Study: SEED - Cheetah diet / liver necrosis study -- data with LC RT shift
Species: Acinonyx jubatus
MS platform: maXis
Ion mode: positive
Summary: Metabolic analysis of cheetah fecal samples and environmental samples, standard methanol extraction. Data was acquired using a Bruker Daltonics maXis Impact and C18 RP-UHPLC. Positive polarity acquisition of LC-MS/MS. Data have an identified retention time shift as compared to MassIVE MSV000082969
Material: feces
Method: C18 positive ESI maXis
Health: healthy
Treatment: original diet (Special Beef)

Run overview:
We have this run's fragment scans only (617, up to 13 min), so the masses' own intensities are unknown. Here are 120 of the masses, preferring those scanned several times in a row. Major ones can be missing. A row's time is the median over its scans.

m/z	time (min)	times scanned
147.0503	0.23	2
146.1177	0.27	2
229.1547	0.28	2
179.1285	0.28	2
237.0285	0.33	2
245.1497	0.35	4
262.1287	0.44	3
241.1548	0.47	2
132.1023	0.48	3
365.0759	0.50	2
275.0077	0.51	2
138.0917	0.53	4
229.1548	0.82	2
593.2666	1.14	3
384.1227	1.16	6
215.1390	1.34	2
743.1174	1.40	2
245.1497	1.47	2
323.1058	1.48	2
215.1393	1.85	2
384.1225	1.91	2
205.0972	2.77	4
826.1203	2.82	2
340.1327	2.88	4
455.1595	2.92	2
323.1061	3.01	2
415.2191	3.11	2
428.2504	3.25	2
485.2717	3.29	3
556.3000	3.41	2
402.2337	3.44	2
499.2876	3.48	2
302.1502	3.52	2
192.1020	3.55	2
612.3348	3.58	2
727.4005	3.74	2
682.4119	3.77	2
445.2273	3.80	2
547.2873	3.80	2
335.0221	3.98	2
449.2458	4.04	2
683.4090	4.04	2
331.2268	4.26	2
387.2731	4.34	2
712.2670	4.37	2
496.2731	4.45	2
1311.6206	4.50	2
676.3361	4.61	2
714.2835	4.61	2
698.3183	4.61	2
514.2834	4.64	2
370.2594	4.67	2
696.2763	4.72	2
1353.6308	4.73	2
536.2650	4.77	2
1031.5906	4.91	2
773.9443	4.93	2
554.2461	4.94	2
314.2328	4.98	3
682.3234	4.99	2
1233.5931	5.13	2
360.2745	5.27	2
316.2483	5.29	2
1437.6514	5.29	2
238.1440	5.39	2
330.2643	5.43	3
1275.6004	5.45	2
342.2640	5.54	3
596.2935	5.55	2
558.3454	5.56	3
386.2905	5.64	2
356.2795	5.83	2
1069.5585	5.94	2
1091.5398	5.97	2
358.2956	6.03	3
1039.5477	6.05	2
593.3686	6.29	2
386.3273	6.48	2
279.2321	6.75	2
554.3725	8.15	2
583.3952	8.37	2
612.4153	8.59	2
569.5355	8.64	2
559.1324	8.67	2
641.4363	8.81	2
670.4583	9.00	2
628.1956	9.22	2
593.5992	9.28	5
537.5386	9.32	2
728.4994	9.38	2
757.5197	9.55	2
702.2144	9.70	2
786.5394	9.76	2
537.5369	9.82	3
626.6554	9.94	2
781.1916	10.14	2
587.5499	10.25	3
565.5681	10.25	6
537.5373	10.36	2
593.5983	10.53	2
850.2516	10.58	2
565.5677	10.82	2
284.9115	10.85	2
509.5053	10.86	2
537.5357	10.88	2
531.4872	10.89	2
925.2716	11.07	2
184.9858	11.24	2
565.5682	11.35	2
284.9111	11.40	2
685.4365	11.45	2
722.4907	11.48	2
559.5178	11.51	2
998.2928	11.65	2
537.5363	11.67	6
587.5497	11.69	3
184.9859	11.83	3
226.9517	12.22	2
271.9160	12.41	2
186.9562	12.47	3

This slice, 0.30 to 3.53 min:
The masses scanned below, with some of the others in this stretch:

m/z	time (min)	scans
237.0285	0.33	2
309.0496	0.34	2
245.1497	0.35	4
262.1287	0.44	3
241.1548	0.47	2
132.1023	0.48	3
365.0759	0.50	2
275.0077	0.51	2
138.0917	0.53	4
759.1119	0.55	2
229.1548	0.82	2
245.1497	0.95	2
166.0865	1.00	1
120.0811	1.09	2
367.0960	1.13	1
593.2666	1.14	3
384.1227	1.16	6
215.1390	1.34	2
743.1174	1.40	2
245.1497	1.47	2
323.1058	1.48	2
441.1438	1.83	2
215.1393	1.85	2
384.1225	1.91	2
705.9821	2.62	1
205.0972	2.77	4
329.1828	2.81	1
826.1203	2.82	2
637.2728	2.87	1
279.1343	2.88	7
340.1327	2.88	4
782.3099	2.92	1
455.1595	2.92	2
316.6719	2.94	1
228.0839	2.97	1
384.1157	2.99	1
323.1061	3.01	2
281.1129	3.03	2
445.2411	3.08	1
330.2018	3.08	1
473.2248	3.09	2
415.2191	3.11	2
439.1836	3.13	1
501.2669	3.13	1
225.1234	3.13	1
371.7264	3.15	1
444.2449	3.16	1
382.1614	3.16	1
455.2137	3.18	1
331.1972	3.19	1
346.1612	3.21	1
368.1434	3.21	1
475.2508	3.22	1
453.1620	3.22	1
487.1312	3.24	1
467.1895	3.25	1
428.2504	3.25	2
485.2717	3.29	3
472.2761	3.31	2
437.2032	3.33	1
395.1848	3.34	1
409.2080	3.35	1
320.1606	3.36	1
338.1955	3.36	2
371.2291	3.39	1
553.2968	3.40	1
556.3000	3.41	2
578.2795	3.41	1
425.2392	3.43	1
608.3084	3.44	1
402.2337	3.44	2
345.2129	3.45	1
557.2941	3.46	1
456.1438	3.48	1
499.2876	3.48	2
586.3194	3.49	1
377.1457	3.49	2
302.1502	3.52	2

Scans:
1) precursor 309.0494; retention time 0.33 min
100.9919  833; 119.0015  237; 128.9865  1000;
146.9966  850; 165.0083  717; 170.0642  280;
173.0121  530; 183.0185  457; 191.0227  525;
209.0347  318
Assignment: Reads as calcium adduct ion (CaC9H17O9+).

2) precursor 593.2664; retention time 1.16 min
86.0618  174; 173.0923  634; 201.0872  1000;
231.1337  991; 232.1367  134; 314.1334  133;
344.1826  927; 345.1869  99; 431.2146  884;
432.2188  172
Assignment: Ion C24H41N4O13+, likely [M+H]+ of C24H40N4O13; structure open. Likely class: Carboxylic acids and derivatives.
Peak formulas, by exact mass: 173.0923 = C7H13N2O3+; 201.0872 = C8H13N2O4+; 231.1337 = C10H19N2O4+; 344.1826 = C15H26N3O6+; 431.2146 = C18H31N4O8+ (C6H10O5 lost)
Possible structures for C24H40N4O13 [M+H]+ (probability): CC(C)C(NC(=O)C1CC(O)CN1C(=O)C1CC(O)CN1C(=O)C(N)COC1OC(CO)C(O)C(O)C1O)C(=O)O (in silico): 0.14; none of these: 0.86

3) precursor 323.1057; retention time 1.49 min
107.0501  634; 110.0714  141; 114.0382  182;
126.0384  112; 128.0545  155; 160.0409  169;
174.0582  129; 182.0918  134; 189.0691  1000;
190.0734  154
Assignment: Ion C15H19N2O4S+, likely [M+H]+ of C15H18N2O4S; structure open.
Peak formulas, by exact mass: 107.0501 = C7H7O+; 114.0382 = C5H8NS+; 126.0384 = C6H8NS+ (C9H11NO4 lost); 174.0582 = C7H12NO2S+ (C8H7NO2 lost); 189.0691 = C7H13N2O2S+ (C8H6O2 lost)

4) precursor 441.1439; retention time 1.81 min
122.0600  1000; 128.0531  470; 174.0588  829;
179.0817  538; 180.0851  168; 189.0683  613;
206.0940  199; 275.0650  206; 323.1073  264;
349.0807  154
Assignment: Ion C18H25N4O7S+, likely [M+H]+ of C18H24N4O7S; structure open. Likely class: Carboxylic acids and derivatives.
Peak formulas, by exact mass: 122.0600 = C7H8NO+; 128.0531 = C6H10NS+; 174.0588 = C7H12NO2S+; 179.0817 = C9H11N2O2+; 206.0940 = C12H14O3+•; 275.0650 = C17H11N2S+; 323.1073 = C15H19N2O4S+ (C3H6N2O3 lost)

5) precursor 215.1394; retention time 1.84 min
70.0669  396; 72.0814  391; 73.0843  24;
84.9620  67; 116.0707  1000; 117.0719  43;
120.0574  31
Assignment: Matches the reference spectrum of Valylproline. Formula C10H18N2O3, ion [M+H]+, structure CC(C)C(N)C(=O)N1CCCC1C(=O)O. Class: Carboxylic acids and derivatives.
Peak formulas, by exact mass: 72.0814 = C4H10N+ valine immonium; 116.0707 = C5H10NO2+ (*N1CCCC1C(=O)O)

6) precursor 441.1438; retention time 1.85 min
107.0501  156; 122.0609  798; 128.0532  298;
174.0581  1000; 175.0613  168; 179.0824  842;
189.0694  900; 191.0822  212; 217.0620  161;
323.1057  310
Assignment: Ion C18H25N4O7S+, likely [M+H]+ of C18H24N4O7S; structure open. Likely class: Carboxylic acids and derivatives.
Peak formulas, by exact mass: 107.0501 = C7H7O+; 122.0609 = C7H8NO+; 128.0532 = C6H10NS+; 174.0581 = C7H12NO2S+; 179.0824 = C9H11N2O2+; 191.0822 = C10H11N2O2+; 217.0620 = C11H9N2O3+; 323.1057 = C15H19N2O4S+ (C3H6N2O3 lost)

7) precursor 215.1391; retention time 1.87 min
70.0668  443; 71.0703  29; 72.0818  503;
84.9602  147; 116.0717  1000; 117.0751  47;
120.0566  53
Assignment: Tentative composition C10H19N2O3+. This spectrum alone may not be enough to confirm it.
Peak formulas, by exact mass: 72.0818 = C4H10N+ (C6H9NO3 lost); 116.0717 = C5H10NO2+ (C5H9NO lost)
Possible structures for C10H18N2O3 [M+H]+ (probability): Valylproline, CC(C)C(N)C(=O)N1CCCC1C(=O)O: 0.48; none of these: 0.52

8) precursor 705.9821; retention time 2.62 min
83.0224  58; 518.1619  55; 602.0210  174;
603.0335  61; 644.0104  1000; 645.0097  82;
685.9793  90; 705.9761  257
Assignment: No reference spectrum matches. No formula scored well.

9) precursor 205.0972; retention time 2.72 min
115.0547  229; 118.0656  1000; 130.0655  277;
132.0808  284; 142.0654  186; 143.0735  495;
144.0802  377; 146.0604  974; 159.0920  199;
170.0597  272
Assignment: Tryptophan, C11H12N2O2, [M+H]+, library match (level 2). SMILES NC(Cc1c[nH]c2ccccc12)C(=O)O Isomers are not excluded. (Indoles and derivatives).
Peak formulas, by exact mass: 115.0547 = C9H7+ (C2H6N2O2 lost); 118.0656 = C8H8N+ (*c1c[nH]c2ccccc12); 130.0655 = C9H8N+ indolylmethyl (quinolinium); 132.0808 = C9H10N+ (*Cc1c[nH]c2ccccc12); 142.0654 = C10H8N+ (CH5NO2 lost); 143.0735 = C10H9N+•; 144.0802 = C10H10N+ (CH3NO2 lost); 146.0604 = C9H8NO+ (C2H5NO lost); 159.0920 = C10H11N2+ tryptophan immonium; 170.0597 = C11H8NO+ (H2O + NH3 lost)

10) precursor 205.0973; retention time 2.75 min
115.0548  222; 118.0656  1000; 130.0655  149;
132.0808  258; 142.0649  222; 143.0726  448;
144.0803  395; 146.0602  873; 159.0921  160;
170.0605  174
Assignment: [M+H]+ of Tryptophan (C11H12N2O2); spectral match. c1cccc2c(CC(N)C(=O)O)c[nH]c12. Compound class: Organoheterocyclic compounds > Indoles and derivatives.
Peak formulas, by exact mass: 115.0548 = C9H7+ (C2H6N2O2 lost); 118.0656 = C8H8N+ (*c1c[nH]c2ccccc12); 130.0655 = C9H8N+ indolylmethyl (quinolinium); 132.0808 = C9H10N+ (*Cc1c[nH]c2ccccc12); 142.0649 = C10H8N+ (CH5NO2 lost); 143.0726 = C10H9N+•; 144.0803 = C10H10N+ (CH3NO2 lost); 146.0602 = C9H8NO+ (C2H5NO lost); 159.0921 = C10H11N2+ tryptophan immonium; 170.0605 = C11H8NO+ (H2O + NH3 lost)

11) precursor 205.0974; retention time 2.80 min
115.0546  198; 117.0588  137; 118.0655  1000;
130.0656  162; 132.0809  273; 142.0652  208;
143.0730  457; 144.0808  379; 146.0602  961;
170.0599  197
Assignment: [M+H]+, C11H12N2O2, C(c1c[nH]c2ccccc12)C(N)C(=O)O, Tryptophan [level 2]. Compound class: Indoles and derivatives.
Peak formulas, by exact mass: 115.0546 = C9H7+ (C2H6N2O2 lost); 118.0655 = C8H8N+ (*c1c[nH]c2ccccc12); 130.0656 = C9H8N+ indolylmethyl (quinolinium); 132.0809 = C9H10N+ (*Cc1c[nH]c2ccccc12); 142.0652 = C10H8N+ (CH5NO2 lost); 143.0730 = C10H9N+•; 144.0808 = C10H10N+ (CH3NO2 lost); 146.0602 = C9H8NO+ (C2H5NO lost); 170.0599 = C11H8NO+ (H2O + NH3 lost)

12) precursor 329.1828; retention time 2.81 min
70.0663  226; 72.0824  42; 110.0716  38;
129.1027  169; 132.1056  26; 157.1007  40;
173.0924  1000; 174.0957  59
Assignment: Ion C14H25N4O5+, likely [M+H]+ of C14H24N4O5; structure open. A better scan would help confirm this.
Peak formulas, by exact mass: 129.1027 = C6H13N2O+; 157.1007 = C12H13+; 173.0924 = C7H13N2O3+ (C7H12N2O2 lost)
Possible structures for C14H24N4O5 [M+H]+ (probability): CC(C)C(NC(=O)CN)C(=O)NCC(=O)N1CCCC1C(=O)O (in silico): 0.12; none of these: 0.88

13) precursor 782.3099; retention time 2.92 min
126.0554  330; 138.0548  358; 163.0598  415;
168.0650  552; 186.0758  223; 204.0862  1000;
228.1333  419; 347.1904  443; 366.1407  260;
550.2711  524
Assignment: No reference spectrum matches. No formula scored well. Fragments with one fitting formula: 138.0548 C7H8NO2+, 126.0554 C6H8NO2+.

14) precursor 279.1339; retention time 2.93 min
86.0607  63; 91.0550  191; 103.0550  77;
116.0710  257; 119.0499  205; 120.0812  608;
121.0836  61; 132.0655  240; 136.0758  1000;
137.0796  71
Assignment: C14H18N2O4, [M+H]+: tyrosyl-proline or an isomer (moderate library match). c1cc(O)ccc1CC(N)C(=O)N1CCCC1C(=O)O. Belongs to Organic acids and derivatives / Carboxylic acids and derivatives.
Peak formulas, by exact mass: 91.0550 = C7H7+ (C7H12N2O4 lost); 116.0710 = C5H10NO2+ (C9H9NO2 lost); 119.0499 = C8H7O+ (C6H12N2O3 lost); 120.0812 = C8H10N+ (C6H9NO4 lost); 132.0655 = C5H10NO3+ (C9H9NO lost); 136.0758 = C8H10NO+ (C6H9NO3 lost)

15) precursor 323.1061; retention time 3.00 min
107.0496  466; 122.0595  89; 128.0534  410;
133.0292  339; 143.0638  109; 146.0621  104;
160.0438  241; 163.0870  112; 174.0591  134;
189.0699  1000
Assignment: Ion C15H19N2O4S+, likely [M+H]+ of C15H18N2O4S; structure open.
Peak formulas, by exact mass: 107.0496 = C7H7O+; 122.0595 = C7H8NO+; 128.0534 = C6H10NS+ (C9H9NO4 lost); 133.0292 = C8H5O2+ (C7H14N2O2S lost); 143.0638 = C6H11N2S+ (C9H8O4 lost); 160.0438 = C6H10NO2S+ (C9H9NO2 lost); 163.0870 = C9H11N2O+ (C6H8O3S lost); 174.0591 = C7H12NO2S+ (C8H7NO2 lost); 189.0699 = C7H13N2O2S+ (C8H6O2 lost)

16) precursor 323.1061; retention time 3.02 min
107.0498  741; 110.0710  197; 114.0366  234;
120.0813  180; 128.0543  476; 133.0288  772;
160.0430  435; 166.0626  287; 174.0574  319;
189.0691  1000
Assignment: Tentative composition C15H19N2O4S+.
Peak formulas, by exact mass: 107.0498 = C7H7O+; 114.0366 = C5H8NS+; 120.0813 = C8H10N+; 133.0288 = C8H5O2+ (C7H14N2O2S lost); 160.0430 = C6H10NO2S+ (C9H9NO2 lost); 166.0626 = C9H10O3+•; 189.0691 = C7H13N2O2S+ (C8H6O2 lost)

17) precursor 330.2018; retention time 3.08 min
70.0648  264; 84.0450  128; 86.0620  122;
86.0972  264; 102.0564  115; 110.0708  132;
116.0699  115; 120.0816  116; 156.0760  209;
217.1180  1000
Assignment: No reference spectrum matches. No formula scored well. Fragments with one fitting formula: 84.0450 C4H6NO+, 70.0648 C4H8N+. Often a marker: 70.0648 (proline immonium); isomers are possible.

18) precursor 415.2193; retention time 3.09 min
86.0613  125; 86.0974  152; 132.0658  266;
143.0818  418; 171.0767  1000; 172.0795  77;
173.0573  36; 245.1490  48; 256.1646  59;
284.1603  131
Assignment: Ion C18H31N4O7+, likely [M+H]+ of C18H30N4O7; structure open. Likely class: Carboxylic acids and derivatives.
Peak formulas, by exact mass: 86.0974 = C5H12N+; 132.0658 = C5H10NO3+; 143.0818 = C6H11N2O2+; 171.0767 = C7H11N2O3+; 284.1603 = C13H22N3O4+ (C5H9NO3 lost)
Possible structures for C18H30N4O7 [M+H]+ (probability): CC(C)CC(NC(=O)CNC(=O)C1CC(O)CN1)C(=O)N1CC(O)CC1C(=O)O (in silico): 0.07; CC(=O)NC(C)C(=O)NCC(=O)NC(CC(C)C)C(=O)N1CC(O)CC1C(=O)O (in silico): 0.03; none of these: 0.90

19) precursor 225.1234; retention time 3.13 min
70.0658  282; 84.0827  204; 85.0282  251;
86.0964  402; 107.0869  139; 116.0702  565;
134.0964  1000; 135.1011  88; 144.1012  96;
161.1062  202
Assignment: Tentative composition C11H17N2O3+. Likely class: Carboxylic acids and derivatives.
Peak formulas, by exact mass: 70.0658 = C4H8N+ (C7H9NO3 lost); 85.0282 = C4H5O2+ (C7H12N2O lost); 86.0964 = C5H12N+ (C6H5NO3 lost); 116.0702 = C5H10NO2+ (C6H7NO lost); 134.0964 = C9H12N+ (C2H5NO3 lost)

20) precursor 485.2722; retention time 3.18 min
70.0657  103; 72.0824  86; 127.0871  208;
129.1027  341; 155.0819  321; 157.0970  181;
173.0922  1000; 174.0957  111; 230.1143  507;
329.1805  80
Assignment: Ion C21H37N6O7+, likely [M+H]+ of C21H36N6O7; structure open. Likely class: Polypeptides.
Peak formulas, by exact mass: 70.0657 = C4H8N+; 127.0871 = C6H11N2O+; 129.1027 = C6H13N2O+; 155.0819 = C7H11N2O2+; 157.0970 = C7H13N2O2+; 173.0922 = C7H13N2O3+; 230.1143 = C9H16N3O4+
Possible structures for C21H36N6O7 [M+H]+ (probability): CC(C)C(NC(=O)CN)C(=O)NC(C(=O)NCC(=O)N1CCCC1C(=O)NCC(=O)O)C(C)C (in silico): 0.11; none of these: 0.89

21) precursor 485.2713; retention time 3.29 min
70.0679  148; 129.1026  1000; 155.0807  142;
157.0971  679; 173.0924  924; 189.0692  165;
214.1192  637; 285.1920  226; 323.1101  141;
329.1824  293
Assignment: Ion C21H37N6O7+, likely [M+H]+ of C21H36N6O7; structure open. Likely class: Polypeptides.
Peak formulas, by exact mass: 129.1026 = C6H13N2O+; 155.0807 = C5H9N5O+•; 157.0971 = C7H13N2O2+; 173.0924 = C7H13N2O3+; 214.1192 = C9H16N3O3+; 285.1920 = C13H25N4O3+; 329.1824 = C14H25N4O5+ (C7H12N2O2 lost)
Possible structures for C21H36N6O7 [M+H]+ (probability): CC(C)C(NC(=O)CN)C(=O)NCC(=O)NC(C(=O)N1CCCC1C(=O)NCC(=O)O)C(C)C (in silico): 0.19; none of these: 0.81

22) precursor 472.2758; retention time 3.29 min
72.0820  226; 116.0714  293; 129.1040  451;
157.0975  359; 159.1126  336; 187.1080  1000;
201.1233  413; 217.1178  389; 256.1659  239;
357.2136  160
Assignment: Ion C21H38N5O7+, likely [M+H]+ of C21H37N5O7; structure open.
Peak formulas, by exact mass: 116.0714 = C5H10NO2+; 157.0975 = C7H13N2O2+; 159.1126 = C7H15N2O2+; 187.1080 = C8H15N2O3+; 201.1233 = C9H17N2O3+; 217.1178 = C9H17N2O4+; 256.1659 = C12H22N3O3+; 357.2136 = C16H29N4O5+ (C5H9NO2 lost)
Possible structures for C21H37N5O7 [M+H]+ (probability): CC(NC(=O)C(NC(=O)C(NC(=O)C(N)CO)C(C)C)C(C)C)C(=O)N1CCCC1C(=O)O (in silico): 0.07; CC(C)C(NC(=O)CN)C(=O)NC(C(=O)NC(C(=O)N1CCCC1C(=O)O)C(C)O)C(C)C (in silico): 0.04; CC(C)C(N)C(=O)NCC(=O)NC(C(=O)NC(C(=O)N1CCCC1C(=O)O)C(C)O)C(C)C (in silico): 0.03; none of these: 0.86

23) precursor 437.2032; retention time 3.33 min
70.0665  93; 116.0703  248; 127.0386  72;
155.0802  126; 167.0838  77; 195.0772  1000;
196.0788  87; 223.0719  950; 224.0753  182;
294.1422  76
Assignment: Tentative composition C20H29N4O7+.
Peak formulas, by exact mass: 116.0703 = C5H10NO2+; 127.0386 = C6H7O3+; 195.0772 = C9H11N2O3+; 223.0719 = C10H11N2O4+

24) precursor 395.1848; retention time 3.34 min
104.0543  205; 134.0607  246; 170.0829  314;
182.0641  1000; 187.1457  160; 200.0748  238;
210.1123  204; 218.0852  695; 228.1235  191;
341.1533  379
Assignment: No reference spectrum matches. Formula candidates: C16H31N2O7S+ 0.21. Precursor loses 3 H2O to 341.1533.

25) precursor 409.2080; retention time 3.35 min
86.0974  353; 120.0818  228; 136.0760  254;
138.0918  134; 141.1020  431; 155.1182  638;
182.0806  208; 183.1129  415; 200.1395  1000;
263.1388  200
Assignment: [M+H]+ of C19H28N4O6; a weak lead is Asn-Leu-Tyr, CC(C)CC(NC(=O)C(N)CC(N)=O)C(=O)NC(Cc1ccc(O)cc1)C(=O)O or something close to it. Likely class: Polypeptides.
Peak formulas, by exact mass: 86.0974 = C5H12N+; 120.0818 = C8H10N+; 136.0760 = C8H10NO+; 138.0918 = C8H12NO+; 141.1020 = C7H13N2O+; 155.1182 = C8H15N2O+; 183.1129 = C9H15N2O2+; 200.1395 = C9H18N3O2+; 263.1388 = C14H19N2O3+ (C5H10N2O3 lost)
Possible structures for C19H28N4O6 [M+H]+ (probability): Asn-Leu-Tyr, CC(C)CC(NC(=O)C(N)CC(N)=O)C(=O)NC(Cc1ccc(O)cc1)C(=O)O: 0.42; Asn-Ile-Tyr, CCC(C)C(NC(=O)C(N)CC(N)=O)C(=O)NC(Cc1ccc(O)cc1)C(=O)O: 0.10; none of these: 0.48

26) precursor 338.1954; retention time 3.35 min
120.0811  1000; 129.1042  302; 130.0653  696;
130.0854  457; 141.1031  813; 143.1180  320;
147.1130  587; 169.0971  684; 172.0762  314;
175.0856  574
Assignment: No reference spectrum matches. No formula scored well. Fragments with one fitting formula: 147.1130 C6H15N2O2+, 143.1180 C7H15N2O+, 130.0653 C9H8N+, 120.0811 C8H10N+. Often a marker: 130.0653 (indole methylene), 120.0811 (phenylalanine immonium); isomers are possible.

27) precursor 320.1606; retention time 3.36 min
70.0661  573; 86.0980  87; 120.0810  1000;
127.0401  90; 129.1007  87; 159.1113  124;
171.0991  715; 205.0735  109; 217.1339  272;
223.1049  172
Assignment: [M+H]+ of C16H21N3O4; a weak lead is Pro-Phe-Gly, O=C(O)CNC(=O)C(Cc1ccccc1)NC(=O)C1CCCN1 or something close to it. Likely class: Polypeptides. A better scan would help confirm this.
Peak formulas, by exact mass: 70.0661 = C4H8N+; 120.0810 = C8H10N+; 127.0401 = C6H7O3+ (C10H15N3O lost); 205.0735 = C11H11NO3+•; 217.1339 = C13H17N2O+ (C3H5NO3 lost)

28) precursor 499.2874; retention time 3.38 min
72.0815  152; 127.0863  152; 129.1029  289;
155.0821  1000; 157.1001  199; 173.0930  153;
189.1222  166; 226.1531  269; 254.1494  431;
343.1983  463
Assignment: Tentative composition C22H39N6O7+.
Peak formulas, by exact mass: 72.0815 = C4H10N+; 127.0863 = C6H11N2O+; 129.1029 = C6H13N2O+; 155.0821 = C7H11N2O2+; 173.0930 = C7H13N2O3+; 226.1531 = C9H18N6O+•; 254.1494 = C10H18N6O2+•; 343.1983 = C15H27N4O5+ (C7H12N2O2 lost)
Possible structures for C22H38N6O7 [M+H]+ (probability): Hexapeptide-12, CC(N)C(=O)N1CCCC1C(=O)NCC(=O)NC(C(=O)NCC(=O)NC(C(=O)O)C(C)C)C(C)C: 0.07; CC(NC(=O)C(N)C(C)C)C(=O)N1CCCC1C(=O)NCC(=O)NC(C(=O)NCC(=O)O)C(C)C: 0.03; CC(NC(=O)C(NC(=O)C1CCCN1C(=O)CN)C(C)C)C(=O)NCC(=O)NC(C(=O)O)C(C)C (in silico): 0.03; CCC(C)C(NC(=O)C(CC(N)=O)NC(=O)C1CCCN1C(=O)CNC(=O)C(N)C(C)C)C(=O)O (in silico): 0.03; none of these: 0.84

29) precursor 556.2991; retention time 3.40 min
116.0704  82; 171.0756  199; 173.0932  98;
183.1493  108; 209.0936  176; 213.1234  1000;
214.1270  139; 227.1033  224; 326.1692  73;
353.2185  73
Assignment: Tentative composition C25H42N5O9+.
Peak formulas, by exact mass: 116.0704 = C5H10NO2+; 171.0756 = C5H9N5O2+•; 173.0932 = C7H13N2O3+; 183.1493 = C10H19N2O+; 213.1234 = C10H17N2O3+; 227.1033 = C10H15N2O4+; 353.2185 = C17H29N4O4+

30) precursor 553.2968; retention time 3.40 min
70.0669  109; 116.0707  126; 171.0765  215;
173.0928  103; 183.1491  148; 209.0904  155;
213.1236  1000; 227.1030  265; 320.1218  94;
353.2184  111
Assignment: Tentative composition C23H42N6NaO8+. This spectrum alone may not be enough to confirm it.
Peak formulas, by exact mass: 116.0707 = C5H10NO2+; 171.0765 = C7H11N2O3+; 173.0928 = C7H13N2O3+; 183.1491 = C10H19N2O+; 209.0904 = C8H14N2NaO3+; 213.1236 = C10H17N2O3+; 320.1218 = C13H19N3NaO5+

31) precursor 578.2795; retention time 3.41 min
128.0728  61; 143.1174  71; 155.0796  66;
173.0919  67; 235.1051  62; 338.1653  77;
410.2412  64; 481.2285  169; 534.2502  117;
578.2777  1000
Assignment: Ion C25H41N5NaO9+, likely [M+Na]+ of C25H41N5O9; structure open. Likely class: Polypeptides. A better scan would help confirm this.
Peak formulas, by exact mass: 143.1174 = C7H15N2O+; 155.0796 = C5H12N2NaO2+; 173.0919 = C7H13N2O3+; 338.1653 = C9H25N5NaO7+; 481.2285 = C20H34N4NaO8+ (C5H7NO lost); 578.2777 = C25H41N5NaO9+ (precursor)

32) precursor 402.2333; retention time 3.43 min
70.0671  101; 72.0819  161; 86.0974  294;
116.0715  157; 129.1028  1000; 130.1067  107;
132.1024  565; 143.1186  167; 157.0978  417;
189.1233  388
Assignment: Ion C17H32N5O6+, likely [M+H]+ of C17H31N5O6; structure open.
Peak formulas, by exact mass: 86.0974 = C5H12N+; 116.0715 = C5H10NO2+; 129.1028 = C6H13N2O+; 132.1024 = C6H14NO2+; 143.1186 = C7H15N2O+; 157.0978 = C7H13N2O2+; 189.1233 = C8H17N2O3+
Possible structures for C17H31N5O6 [M+H]+ (probability): CC(C)CC(NC(=O)CNC(=O)CNC(=O)C(NC(=O)CN)C(C)C)C(=O)O (in silico): 0.19; none of these: 0.81

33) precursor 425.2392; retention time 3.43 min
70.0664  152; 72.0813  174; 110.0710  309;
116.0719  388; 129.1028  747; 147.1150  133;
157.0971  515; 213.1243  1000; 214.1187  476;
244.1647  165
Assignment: Tentative composition C20H33N4O6+.
Peak formulas, by exact mass: 72.0813 = C4H10N+; 110.0710 = C5H8N3+; 129.1028 = C6H13N2O+; 157.0971 = C7H13N2O2+; 213.1243 = C10H17N2O3+; 214.1187 = C9H16N3O3+

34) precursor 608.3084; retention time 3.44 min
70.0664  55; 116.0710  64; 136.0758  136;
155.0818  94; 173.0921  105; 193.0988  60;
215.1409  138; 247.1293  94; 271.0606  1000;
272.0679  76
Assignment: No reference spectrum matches. No formula scored well. Fragments with one fitting formula: 173.0921 C7H13N2O3+, 155.0818 C7H11N2O2+, 136.0758 C8H10NO+, 116.0710 C5H10NO2+.

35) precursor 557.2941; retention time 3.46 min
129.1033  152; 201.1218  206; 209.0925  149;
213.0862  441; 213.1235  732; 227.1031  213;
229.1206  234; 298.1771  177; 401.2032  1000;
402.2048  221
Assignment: Tentative composition C24H41N6O9+. A better scan would help confirm this.
Peak formulas, by exact mass: 129.1033 = C6H13N2O+; 209.0925 = C10H13N2O3+; 213.0862 = C7H11N5O3+•; 213.1235 = C10H17N2O3+; 227.1031 = C10H15N2O4+; 229.1206 = C11H13N6+; 298.1771 = C14H24N3O4+; 401.2032 = C17H29N4O7+ (C7H12N2O2 lost)

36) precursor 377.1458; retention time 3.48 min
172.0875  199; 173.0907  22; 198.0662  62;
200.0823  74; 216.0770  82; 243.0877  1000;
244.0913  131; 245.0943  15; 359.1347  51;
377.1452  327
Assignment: [M+H]+, C17H20N4O6, Cc1cc2nc3c(=O)[nH]c(=O)nc-3n(CC(O)C(O)C(O)CO)c2cc1C, Riboflavin [level 2]. Compound class: Pteridines and derivatives.
Peak formulas, by exact mass: 172.0875 = C10H10N3+; 198.0662 = C11H8N3O+ (C6H13NO5 lost); 200.0823 = C11H10N3O+ (C6H11NO5 lost); 359.1347 = C17H19N4O5+ (H2O lost); 377.1452 = C17H21N4O6+ (precursor)

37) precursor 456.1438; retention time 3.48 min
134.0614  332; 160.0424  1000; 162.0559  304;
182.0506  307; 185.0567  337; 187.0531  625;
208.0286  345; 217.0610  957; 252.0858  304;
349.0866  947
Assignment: Tentative composition C19H26N3O8S+.
Peak formulas, by exact mass: 160.0424 = C6H10NO2S+; 162.0559 = C9H8NO2+; 182.0506 = C8H10N2OS+•; 185.0567 = C7H9N2O4+; 187.0531 = C7H11N2O2S+; 208.0286 = C6H10NO5S+; 217.0610 = C11H9N2O3+; 349.0866 = C16H17N2O5S+ (C3H9NO3 lost)

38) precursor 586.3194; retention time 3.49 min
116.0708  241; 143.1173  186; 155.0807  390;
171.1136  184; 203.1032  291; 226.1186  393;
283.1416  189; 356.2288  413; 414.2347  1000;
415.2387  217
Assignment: Ion C25H44N7O9+, likely [M+H]+ of C25H43N7O9; structure open. A better scan would help confirm this.
Peak formulas, by exact mass: 116.0708 = C5H10NO2+; 143.1173 = C7H15N2O+; 155.0807 = C5H9N5O+•; 171.1136 = C8H15N2O2+; 203.1032 = C8H15N2O4+; 226.1186 = C10H16N3O3+; 414.2347 = C18H32N5O6+ (C7H12N2O3 lost)

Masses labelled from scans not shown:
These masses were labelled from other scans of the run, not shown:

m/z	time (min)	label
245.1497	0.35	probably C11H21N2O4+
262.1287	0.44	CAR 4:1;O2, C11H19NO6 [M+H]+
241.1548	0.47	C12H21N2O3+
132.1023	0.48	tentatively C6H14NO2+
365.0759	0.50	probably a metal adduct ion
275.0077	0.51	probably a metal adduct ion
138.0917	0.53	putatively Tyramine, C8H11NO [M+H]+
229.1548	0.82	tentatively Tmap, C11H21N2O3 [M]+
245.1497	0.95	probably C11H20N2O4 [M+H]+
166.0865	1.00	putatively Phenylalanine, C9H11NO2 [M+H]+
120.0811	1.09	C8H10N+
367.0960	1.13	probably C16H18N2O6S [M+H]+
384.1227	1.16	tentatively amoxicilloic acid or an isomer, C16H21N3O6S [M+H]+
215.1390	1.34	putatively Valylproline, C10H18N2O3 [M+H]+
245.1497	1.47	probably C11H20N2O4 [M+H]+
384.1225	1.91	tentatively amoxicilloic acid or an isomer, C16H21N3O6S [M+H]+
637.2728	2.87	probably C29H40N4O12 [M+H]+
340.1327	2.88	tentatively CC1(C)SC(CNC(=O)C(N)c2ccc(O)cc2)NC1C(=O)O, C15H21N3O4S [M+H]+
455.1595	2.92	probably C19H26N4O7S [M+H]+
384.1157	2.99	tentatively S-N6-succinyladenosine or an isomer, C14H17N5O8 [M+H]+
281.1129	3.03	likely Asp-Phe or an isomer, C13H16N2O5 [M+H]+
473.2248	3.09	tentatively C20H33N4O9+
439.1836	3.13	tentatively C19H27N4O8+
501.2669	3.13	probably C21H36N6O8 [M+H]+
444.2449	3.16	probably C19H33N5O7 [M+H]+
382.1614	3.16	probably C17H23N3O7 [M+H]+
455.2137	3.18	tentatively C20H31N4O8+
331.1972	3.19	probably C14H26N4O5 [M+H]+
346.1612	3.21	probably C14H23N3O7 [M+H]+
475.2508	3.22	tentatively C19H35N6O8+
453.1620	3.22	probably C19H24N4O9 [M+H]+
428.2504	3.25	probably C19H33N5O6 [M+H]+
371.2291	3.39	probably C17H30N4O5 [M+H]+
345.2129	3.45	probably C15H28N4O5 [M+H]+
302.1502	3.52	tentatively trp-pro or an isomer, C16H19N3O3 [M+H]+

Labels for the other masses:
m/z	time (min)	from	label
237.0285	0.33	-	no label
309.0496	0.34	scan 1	probably a calcium adduct ion
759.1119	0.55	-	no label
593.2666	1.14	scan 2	probably C24H40N4O13 [M+H]+
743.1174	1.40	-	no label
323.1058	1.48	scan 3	probably C15H18N2O4S [M+H]+
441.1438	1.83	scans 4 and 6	probably C18H24N4O7S [M+H]+
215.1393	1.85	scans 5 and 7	putatively Valylproline, C10H18N2O3 [M+H]+
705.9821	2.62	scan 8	no label
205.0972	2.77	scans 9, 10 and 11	putatively Tryptophan, C11H12N2O2 [M+H]+
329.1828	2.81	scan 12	probably C14H24N4O5 [M+H]+
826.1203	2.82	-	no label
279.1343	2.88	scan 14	tentatively tyrosyl-proline or an isomer, C14H18N2O4 [M+H]+
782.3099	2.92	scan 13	no label
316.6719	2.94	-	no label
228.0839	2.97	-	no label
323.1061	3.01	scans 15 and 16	probably C15H18N2O4S [M+H]+
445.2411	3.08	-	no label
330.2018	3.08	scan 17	no label
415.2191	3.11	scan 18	probably C18H30N4O7 [M+H]+
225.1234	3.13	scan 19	tentatively C11H17N2O3+
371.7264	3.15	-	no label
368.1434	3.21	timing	probably [M+Na]+ of the molecule that gives 346.1612 (C14H23N3O7)
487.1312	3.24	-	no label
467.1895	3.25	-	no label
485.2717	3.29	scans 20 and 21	probably C21H36N6O7 [M+H]+
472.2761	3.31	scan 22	probably C21H37N5O7 [M+H]+
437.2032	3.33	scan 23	tentatively C20H29N4O7+
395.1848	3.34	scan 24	no label
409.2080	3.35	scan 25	tentatively Asn-Leu-Tyr or an isomer, C19H28N4O6 [M+H]+
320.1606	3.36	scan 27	tentatively Pro-Phe-Gly or an isomer, C16H21N3O4 [M+H]+
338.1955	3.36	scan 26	no label
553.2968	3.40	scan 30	tentatively C23H42N6NaO8+
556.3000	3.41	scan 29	tentatively C25H42N5O9+
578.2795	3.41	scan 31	probably C25H41N5O9 [M+Na]+
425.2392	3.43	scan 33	tentatively C20H33N4O6+
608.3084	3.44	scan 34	no label
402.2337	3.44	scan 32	probably C17H31N5O6 [M+H]+
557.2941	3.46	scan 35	tentatively C24H41N6O9+
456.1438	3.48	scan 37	tentatively C19H26N3O8S+
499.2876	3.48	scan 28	tentatively C22H39N6O7+
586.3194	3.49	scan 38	probably C25H43N7O9 [M+H]+
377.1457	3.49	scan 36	putatively Riboflavin, C17H20N4O6 [M+H]+

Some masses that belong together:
- At 3.21 min, 2 masses probably come from one molecule, C14H23N3O7: 346.1612 [M+H]+ and 368.1434 [M+Na]+.